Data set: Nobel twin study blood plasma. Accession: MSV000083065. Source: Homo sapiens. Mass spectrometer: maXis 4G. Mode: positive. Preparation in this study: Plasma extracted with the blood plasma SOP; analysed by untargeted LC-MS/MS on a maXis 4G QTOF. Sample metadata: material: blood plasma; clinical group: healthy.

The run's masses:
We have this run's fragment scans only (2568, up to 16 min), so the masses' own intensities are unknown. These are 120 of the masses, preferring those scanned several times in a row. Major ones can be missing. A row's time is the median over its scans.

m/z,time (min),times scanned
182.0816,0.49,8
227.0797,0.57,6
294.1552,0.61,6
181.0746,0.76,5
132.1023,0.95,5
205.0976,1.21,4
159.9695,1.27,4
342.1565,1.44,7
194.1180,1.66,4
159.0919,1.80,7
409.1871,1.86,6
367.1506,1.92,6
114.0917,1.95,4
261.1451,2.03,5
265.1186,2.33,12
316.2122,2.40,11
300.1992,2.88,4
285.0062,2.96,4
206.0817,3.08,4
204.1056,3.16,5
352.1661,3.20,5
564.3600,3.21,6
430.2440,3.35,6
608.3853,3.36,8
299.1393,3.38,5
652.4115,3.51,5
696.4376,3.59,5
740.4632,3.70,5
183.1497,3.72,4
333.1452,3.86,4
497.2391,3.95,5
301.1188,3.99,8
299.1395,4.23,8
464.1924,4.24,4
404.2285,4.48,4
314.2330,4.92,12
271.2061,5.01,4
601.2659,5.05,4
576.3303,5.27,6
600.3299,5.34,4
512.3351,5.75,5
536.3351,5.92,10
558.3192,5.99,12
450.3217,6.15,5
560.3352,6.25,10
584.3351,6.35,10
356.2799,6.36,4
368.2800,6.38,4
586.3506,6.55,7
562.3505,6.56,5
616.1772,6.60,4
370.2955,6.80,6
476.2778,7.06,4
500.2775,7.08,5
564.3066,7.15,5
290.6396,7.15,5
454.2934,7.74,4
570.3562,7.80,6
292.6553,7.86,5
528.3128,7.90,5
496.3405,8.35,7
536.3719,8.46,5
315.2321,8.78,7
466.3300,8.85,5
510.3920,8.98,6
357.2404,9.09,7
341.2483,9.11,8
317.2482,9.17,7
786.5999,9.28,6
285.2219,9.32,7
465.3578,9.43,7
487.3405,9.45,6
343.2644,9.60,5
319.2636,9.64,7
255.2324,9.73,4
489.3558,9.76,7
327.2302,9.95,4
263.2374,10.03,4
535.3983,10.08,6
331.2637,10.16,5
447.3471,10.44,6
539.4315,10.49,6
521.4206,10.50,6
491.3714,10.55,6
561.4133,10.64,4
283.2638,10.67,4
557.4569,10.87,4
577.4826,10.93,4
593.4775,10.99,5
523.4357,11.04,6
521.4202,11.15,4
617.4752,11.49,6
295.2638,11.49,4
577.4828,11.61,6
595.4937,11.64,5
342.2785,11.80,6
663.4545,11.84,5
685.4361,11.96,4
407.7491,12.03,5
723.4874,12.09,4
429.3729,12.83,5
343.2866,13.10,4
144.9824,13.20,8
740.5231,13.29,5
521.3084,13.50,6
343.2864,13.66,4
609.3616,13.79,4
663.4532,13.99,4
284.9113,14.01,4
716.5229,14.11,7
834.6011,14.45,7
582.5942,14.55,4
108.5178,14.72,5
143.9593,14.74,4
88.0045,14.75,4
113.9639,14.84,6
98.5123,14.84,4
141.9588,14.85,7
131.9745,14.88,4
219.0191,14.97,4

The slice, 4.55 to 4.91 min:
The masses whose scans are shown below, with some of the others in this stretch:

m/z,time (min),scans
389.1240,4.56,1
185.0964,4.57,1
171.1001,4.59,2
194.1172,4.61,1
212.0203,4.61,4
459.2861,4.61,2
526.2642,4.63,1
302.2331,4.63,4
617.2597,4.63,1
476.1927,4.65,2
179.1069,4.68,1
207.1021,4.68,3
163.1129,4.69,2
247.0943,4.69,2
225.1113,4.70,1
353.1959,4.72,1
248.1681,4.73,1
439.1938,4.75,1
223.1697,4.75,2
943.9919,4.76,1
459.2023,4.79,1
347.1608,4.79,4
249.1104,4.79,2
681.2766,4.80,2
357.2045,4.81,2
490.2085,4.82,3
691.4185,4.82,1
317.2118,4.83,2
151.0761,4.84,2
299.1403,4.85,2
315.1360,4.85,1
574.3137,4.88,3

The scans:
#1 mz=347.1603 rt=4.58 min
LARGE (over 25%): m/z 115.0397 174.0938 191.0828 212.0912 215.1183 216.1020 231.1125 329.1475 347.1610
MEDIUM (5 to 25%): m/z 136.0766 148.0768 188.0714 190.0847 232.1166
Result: C18H23N2O5+; most likely C18H22N2O5 as [M+H]+. No structure assigned. Confidence 0.83.

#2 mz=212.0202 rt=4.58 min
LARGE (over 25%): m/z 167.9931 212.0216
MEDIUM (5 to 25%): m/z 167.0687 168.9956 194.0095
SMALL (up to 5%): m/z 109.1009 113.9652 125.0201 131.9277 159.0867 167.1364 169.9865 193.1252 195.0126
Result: Ion formula probably C9H10NOS2+. Confidence 0.58.
Chance of each structure for C9H9NOS2 [M+H]+: 2-(1,3-benzothiazol-2-ylsulfanyl)ethanol, OCCSc1nc2ccccc2s1 (39%) | not listed (61%)

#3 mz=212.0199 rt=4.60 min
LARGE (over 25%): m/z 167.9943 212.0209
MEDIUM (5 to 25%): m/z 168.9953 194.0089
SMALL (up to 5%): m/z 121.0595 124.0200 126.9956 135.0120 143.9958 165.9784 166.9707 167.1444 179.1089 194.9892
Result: Assigned product ions: 194.0089 C9H8NS2+, 167.9943 C7H6NS2+, 165.9784 C7H4NS2+. C9H10NOS2+; most likely C9H9NOS2 as [M+H]+. No structure assigned. Confidence 0.77.
Chance of each structure for C9H9NOS2 [M+H]+: 2-(1,3-benzothiazol-2-ylsulfanyl)ethanol, OCCSc1nc2ccccc2s1 (43%) | 1-(1,3-benzothiazol-2-ylsulfanyl)ethanol, CC(O)Sc1nc2ccccc2s1 (4%) | not listed (53%)

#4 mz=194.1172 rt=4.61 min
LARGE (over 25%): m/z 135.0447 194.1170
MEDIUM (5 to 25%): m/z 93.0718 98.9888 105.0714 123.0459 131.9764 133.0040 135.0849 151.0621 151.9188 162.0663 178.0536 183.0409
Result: Ion formula probably C11H16NO2+.

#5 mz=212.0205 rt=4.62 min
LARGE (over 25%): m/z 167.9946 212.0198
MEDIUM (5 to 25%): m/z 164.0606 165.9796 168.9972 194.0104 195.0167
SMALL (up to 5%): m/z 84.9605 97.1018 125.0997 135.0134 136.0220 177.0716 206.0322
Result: C9H10NOS2+; most likely C9H9NOS2 as [M+H]+. No structure assigned. Confidence 0.85.
Chance of each structure for C9H9NOS2 [M+H]+: 2-(1,3-benzothiazol-2-ylsulfanyl)ethanol, OCCSc1nc2ccccc2s1 (39%) | not listed (61%)

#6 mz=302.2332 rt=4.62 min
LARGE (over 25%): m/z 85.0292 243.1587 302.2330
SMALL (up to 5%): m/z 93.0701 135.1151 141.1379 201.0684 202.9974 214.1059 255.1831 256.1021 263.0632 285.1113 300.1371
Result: Ion formula probably C16H32NO4+. Confidence 0.80. Class: Fatty Acyls.

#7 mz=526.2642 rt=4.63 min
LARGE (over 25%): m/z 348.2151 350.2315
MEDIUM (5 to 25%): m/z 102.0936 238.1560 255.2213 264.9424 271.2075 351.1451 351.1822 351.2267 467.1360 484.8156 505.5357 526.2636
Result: Ion formula probably C26H40NO10+. A better scan would help confirm this. Confidence 0.72.

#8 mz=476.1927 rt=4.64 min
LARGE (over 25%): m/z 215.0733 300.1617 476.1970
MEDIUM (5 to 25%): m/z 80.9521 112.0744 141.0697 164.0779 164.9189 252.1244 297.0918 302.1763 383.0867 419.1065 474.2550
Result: Ion formula probably C24H30NO9+. A better scan would help confirm this.

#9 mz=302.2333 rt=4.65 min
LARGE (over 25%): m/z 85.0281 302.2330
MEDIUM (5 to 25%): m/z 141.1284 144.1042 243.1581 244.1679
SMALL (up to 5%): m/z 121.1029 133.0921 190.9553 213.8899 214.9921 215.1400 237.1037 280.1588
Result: Assigned product ions: 141.1284 C9H17O+, 85.0281 C4H5O2+. Ion formula probably C16H32NO4+. Confidence 0.80. Class: Fatty Acyls.

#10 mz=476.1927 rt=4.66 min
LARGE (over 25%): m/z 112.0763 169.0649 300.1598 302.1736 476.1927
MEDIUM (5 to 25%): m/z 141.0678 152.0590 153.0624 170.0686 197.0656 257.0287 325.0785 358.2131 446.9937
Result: Ion formula probably C24H30NO9+. A better scan would help confirm this.

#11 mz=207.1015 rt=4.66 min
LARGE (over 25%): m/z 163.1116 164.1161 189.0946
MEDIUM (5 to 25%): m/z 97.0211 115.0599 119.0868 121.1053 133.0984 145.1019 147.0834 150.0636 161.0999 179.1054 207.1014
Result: The ion is C12H15O3+.

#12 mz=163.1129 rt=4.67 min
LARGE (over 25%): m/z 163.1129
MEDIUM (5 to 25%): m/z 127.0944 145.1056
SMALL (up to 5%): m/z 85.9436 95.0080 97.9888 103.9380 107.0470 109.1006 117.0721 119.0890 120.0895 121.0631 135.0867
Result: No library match. No formula scored well. Precursor loses C2H6O to 117.0721.

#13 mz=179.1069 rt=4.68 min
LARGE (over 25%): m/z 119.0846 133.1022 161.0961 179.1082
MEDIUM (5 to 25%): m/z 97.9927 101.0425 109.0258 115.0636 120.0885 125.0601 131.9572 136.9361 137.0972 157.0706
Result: C11H15O2+; most likely C11H14O2 as [M+H]+. No structure assigned.

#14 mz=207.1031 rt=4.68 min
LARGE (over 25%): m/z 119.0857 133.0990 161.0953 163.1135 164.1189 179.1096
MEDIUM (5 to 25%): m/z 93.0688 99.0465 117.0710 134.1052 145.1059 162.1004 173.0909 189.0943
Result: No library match. No formula scored well. Precursor loses CO2 to 163.1135. Low-mass fragments fit 119.0857 C9H11+.

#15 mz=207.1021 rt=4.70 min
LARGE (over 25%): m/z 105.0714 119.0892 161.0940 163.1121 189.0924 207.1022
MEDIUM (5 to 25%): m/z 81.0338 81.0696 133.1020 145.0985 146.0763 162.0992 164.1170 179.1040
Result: Peaks explained: 163.1121 C11H15O+, 133.1020 C10H13+, 81.0696 C6H9+, 81.0338 C5H5O+. The ion is C12H15O3+.

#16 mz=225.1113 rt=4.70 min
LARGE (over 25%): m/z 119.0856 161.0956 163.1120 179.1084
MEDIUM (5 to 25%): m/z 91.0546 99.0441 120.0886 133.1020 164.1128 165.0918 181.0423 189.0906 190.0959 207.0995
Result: Ion formula probably C12H17O4+. Another ion of the same compound would help confirm this. Confidence 0.82.

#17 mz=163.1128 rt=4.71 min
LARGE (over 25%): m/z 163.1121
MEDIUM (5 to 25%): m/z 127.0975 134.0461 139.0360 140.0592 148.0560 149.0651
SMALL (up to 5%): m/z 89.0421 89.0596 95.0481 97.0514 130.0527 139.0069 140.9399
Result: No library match. No formula scored well.

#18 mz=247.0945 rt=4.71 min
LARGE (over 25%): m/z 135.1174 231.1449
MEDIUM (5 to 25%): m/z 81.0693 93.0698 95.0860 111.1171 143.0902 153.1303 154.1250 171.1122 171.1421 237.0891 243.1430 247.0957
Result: The ion is C12H16NaO4+. Another ion of the same compound would help confirm this. Some main peaks are unassigned, so the spectrum may be mixed.

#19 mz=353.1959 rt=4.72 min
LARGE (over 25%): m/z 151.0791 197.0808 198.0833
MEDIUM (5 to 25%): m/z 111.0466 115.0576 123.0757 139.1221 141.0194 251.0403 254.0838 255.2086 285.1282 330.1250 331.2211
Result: Ion formula probably C19H29O6+. A better scan would help confirm this. Some main peaks are unassigned, so the spectrum may be mixed.

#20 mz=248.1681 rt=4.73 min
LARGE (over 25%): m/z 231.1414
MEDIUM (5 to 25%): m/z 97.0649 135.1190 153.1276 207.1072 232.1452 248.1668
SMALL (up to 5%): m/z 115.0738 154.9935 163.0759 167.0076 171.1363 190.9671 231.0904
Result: Ion formula probably C12H26NO2S+. A better scan would help confirm this. Confidence 0.79.

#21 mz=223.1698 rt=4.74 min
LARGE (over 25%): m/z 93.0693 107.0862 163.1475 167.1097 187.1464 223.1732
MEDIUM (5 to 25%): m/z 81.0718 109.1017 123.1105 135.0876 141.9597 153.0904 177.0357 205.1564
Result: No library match. No formula scored well. Low-mass fragments fit 109.1017 C8H13+, 107.0862 C8H11+.

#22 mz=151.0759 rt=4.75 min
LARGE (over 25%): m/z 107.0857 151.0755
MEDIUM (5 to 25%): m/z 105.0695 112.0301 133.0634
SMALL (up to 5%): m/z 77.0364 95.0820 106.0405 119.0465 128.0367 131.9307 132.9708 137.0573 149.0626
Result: C9H11O2+; most likely C9H10O2 as [M+H]+. No structure assigned. Confidence 0.92. Class: Benzene and substituted derivatives. A better scan would help confirm this.
Chance of each structure for C9H10O2 [M+H]+: 3,5-dimethylbenzoic acid, Cc1cc(C)cc(C(=O)O)c1 (30%) | 3,4-Dimethylbenzoic acid, Cc1ccc(C(=O)O)cc1C (16%) | 2,3-dimethylbenzoic acid, Cc1cccc(C(=O)O)c1C (8%) | not listed (46%)

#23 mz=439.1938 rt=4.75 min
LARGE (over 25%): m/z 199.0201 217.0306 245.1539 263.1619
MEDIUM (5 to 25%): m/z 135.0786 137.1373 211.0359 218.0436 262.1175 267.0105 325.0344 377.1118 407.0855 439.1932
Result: Ion formula probably C20H32NaO9+.

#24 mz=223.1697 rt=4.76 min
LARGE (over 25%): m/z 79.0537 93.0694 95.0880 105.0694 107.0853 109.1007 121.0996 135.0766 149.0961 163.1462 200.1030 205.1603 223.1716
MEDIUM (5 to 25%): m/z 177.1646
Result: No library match. No formula scored well. Precursor loses H2O to 205.1603, CH2O2 to 177.1646. Low-mass fragments fit 149.0961 C10H13O+, 109.1007 C8H13+, 107.0853 C8H11+, 105.0694 C8H9+, 93.0694 C7H9+.

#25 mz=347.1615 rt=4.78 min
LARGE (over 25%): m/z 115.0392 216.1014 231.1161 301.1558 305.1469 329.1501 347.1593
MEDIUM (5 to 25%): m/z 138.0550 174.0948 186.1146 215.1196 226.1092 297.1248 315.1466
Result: Ion formula probably C18H23N2O5+. A better scan would help confirm this.

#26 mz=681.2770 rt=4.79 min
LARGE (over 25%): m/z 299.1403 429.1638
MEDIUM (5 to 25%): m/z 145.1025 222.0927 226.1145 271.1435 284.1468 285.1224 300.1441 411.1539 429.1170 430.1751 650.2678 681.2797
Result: Peaks explained: 226.1145 C11H14F2N3+, 145.1025 C8H14FO+. Ion C36H35F2N8O4+; neutral C36H34F2N8O4, RDBE 23; structure open.

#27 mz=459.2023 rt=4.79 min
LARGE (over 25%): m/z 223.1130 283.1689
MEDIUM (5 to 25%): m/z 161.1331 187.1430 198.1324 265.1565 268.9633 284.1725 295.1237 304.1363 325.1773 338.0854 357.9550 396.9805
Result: Peaks explained: 283.1689 C19H23O2+, 223.1130 C16H15O+, 161.1331 C12H17+. Ion formula probably C25H31O8+.

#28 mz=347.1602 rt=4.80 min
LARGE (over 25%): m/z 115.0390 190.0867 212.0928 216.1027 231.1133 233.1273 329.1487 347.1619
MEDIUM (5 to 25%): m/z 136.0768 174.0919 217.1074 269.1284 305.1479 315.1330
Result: C18H23N2O5+; most likely C18H22N2O5 as [M+H]+. No structure assigned. A better scan would help confirm this. Confidence 0.76.

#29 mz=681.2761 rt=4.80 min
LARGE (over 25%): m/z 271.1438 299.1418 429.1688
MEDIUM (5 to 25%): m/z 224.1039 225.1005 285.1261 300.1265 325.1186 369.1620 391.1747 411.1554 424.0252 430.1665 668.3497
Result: Ion formula probably C38H40F2N2NaO6+. Another ion of the same compound would help confirm this. Confidence 0.56.

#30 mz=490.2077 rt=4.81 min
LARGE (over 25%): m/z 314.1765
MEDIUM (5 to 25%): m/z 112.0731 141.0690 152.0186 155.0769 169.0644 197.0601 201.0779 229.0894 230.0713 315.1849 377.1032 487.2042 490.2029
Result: Fragments: 377.1032 C22H17O6+, 314.1765 C19H24NO3+, 197.0601 C13H9O2+, 169.0644 C12H9O+, 152.0186 C3H6NO6+. Ion formula probably C25H32NO9+. Confidence 0.55.

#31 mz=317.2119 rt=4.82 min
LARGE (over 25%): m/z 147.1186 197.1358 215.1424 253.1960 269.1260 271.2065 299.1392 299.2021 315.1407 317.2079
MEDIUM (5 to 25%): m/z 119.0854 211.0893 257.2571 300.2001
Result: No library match. No formula scored well. Precursor loses H2O to 299.2021, CH2O2 to 271.2065, CH2O2 + H2O to 253.1960. Low-mass fragments fit 119.0854 C9H11+.

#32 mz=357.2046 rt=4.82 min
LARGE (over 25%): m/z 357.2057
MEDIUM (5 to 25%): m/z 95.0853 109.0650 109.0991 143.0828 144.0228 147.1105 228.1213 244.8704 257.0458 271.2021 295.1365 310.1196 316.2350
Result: Peaks explained: 109.0650 C7H9O+, 95.0853 C7H11+. Ion formula probably C20H30NaO4+.

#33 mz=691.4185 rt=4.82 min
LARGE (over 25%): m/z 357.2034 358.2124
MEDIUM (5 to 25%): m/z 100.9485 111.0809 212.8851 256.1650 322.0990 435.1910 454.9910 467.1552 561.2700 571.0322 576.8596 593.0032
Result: Ion formula probably C40H60NaO8+. Some main peaks are unassigned, so the spectrum may be mixed.

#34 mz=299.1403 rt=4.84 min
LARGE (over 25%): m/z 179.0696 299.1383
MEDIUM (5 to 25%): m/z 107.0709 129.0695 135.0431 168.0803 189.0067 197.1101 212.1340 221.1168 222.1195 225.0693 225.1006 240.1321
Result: Ion formula probably C17H19N2O3+. A better scan would help confirm this.

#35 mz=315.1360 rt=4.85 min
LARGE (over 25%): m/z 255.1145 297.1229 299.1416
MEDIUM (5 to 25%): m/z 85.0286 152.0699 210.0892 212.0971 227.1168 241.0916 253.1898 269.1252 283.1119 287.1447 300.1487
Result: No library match. No formula scored well. Precursor loses C2H4O2 to 255.1145. Low-mass fragments fit 85.0286 C4H5O2+.

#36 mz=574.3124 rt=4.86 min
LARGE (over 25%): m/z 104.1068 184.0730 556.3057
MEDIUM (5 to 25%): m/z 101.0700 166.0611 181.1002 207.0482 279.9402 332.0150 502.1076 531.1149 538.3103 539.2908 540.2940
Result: The ion is C28H49NO9P+. A better scan would help confirm this.

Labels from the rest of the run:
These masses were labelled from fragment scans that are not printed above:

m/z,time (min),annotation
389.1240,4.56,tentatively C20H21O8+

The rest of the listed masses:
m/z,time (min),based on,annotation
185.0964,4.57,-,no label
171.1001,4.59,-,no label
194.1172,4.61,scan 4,tentatively C11H16NO2+
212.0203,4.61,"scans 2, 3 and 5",probably C9H9NOS2 [M+H]+
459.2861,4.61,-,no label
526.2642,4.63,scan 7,tentatively C26H40NO10+
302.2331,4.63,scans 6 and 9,tentatively C16H32NO4+
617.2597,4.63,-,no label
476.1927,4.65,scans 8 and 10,tentatively C24H30NO9+
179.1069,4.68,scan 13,probably C11H14O2 [M+H]+
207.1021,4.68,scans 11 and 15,probably C12H15O3+
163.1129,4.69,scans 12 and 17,no label
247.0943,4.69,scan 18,probably C12H16NaO4+ (the spectrum may be mixed)
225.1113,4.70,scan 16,tentatively C12H17O4+
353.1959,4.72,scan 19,tentatively C19H29O6+ (the spectrum may be mixed)
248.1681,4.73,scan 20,tentatively C12H26NO2S+
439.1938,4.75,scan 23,tentatively C20H32NaO9+
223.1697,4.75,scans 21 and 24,no label
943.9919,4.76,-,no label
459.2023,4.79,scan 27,tentatively C25H31O8+
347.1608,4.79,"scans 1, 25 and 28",probably C18H22N2O5 [M+H]+
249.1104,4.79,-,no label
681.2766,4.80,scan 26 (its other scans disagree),C36H35F2N8O4+
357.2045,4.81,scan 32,tentatively C20H30NaO4+
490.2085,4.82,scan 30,tentatively C25H32NO9+
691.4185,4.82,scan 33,tentatively C40H60NaO8+ (the spectrum may be mixed)
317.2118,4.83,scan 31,no label
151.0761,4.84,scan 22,probably C9H10O2 [M+H]+
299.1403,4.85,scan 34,tentatively C17H19N2O3+
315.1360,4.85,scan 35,no label
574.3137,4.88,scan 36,probably C28H49NO9P+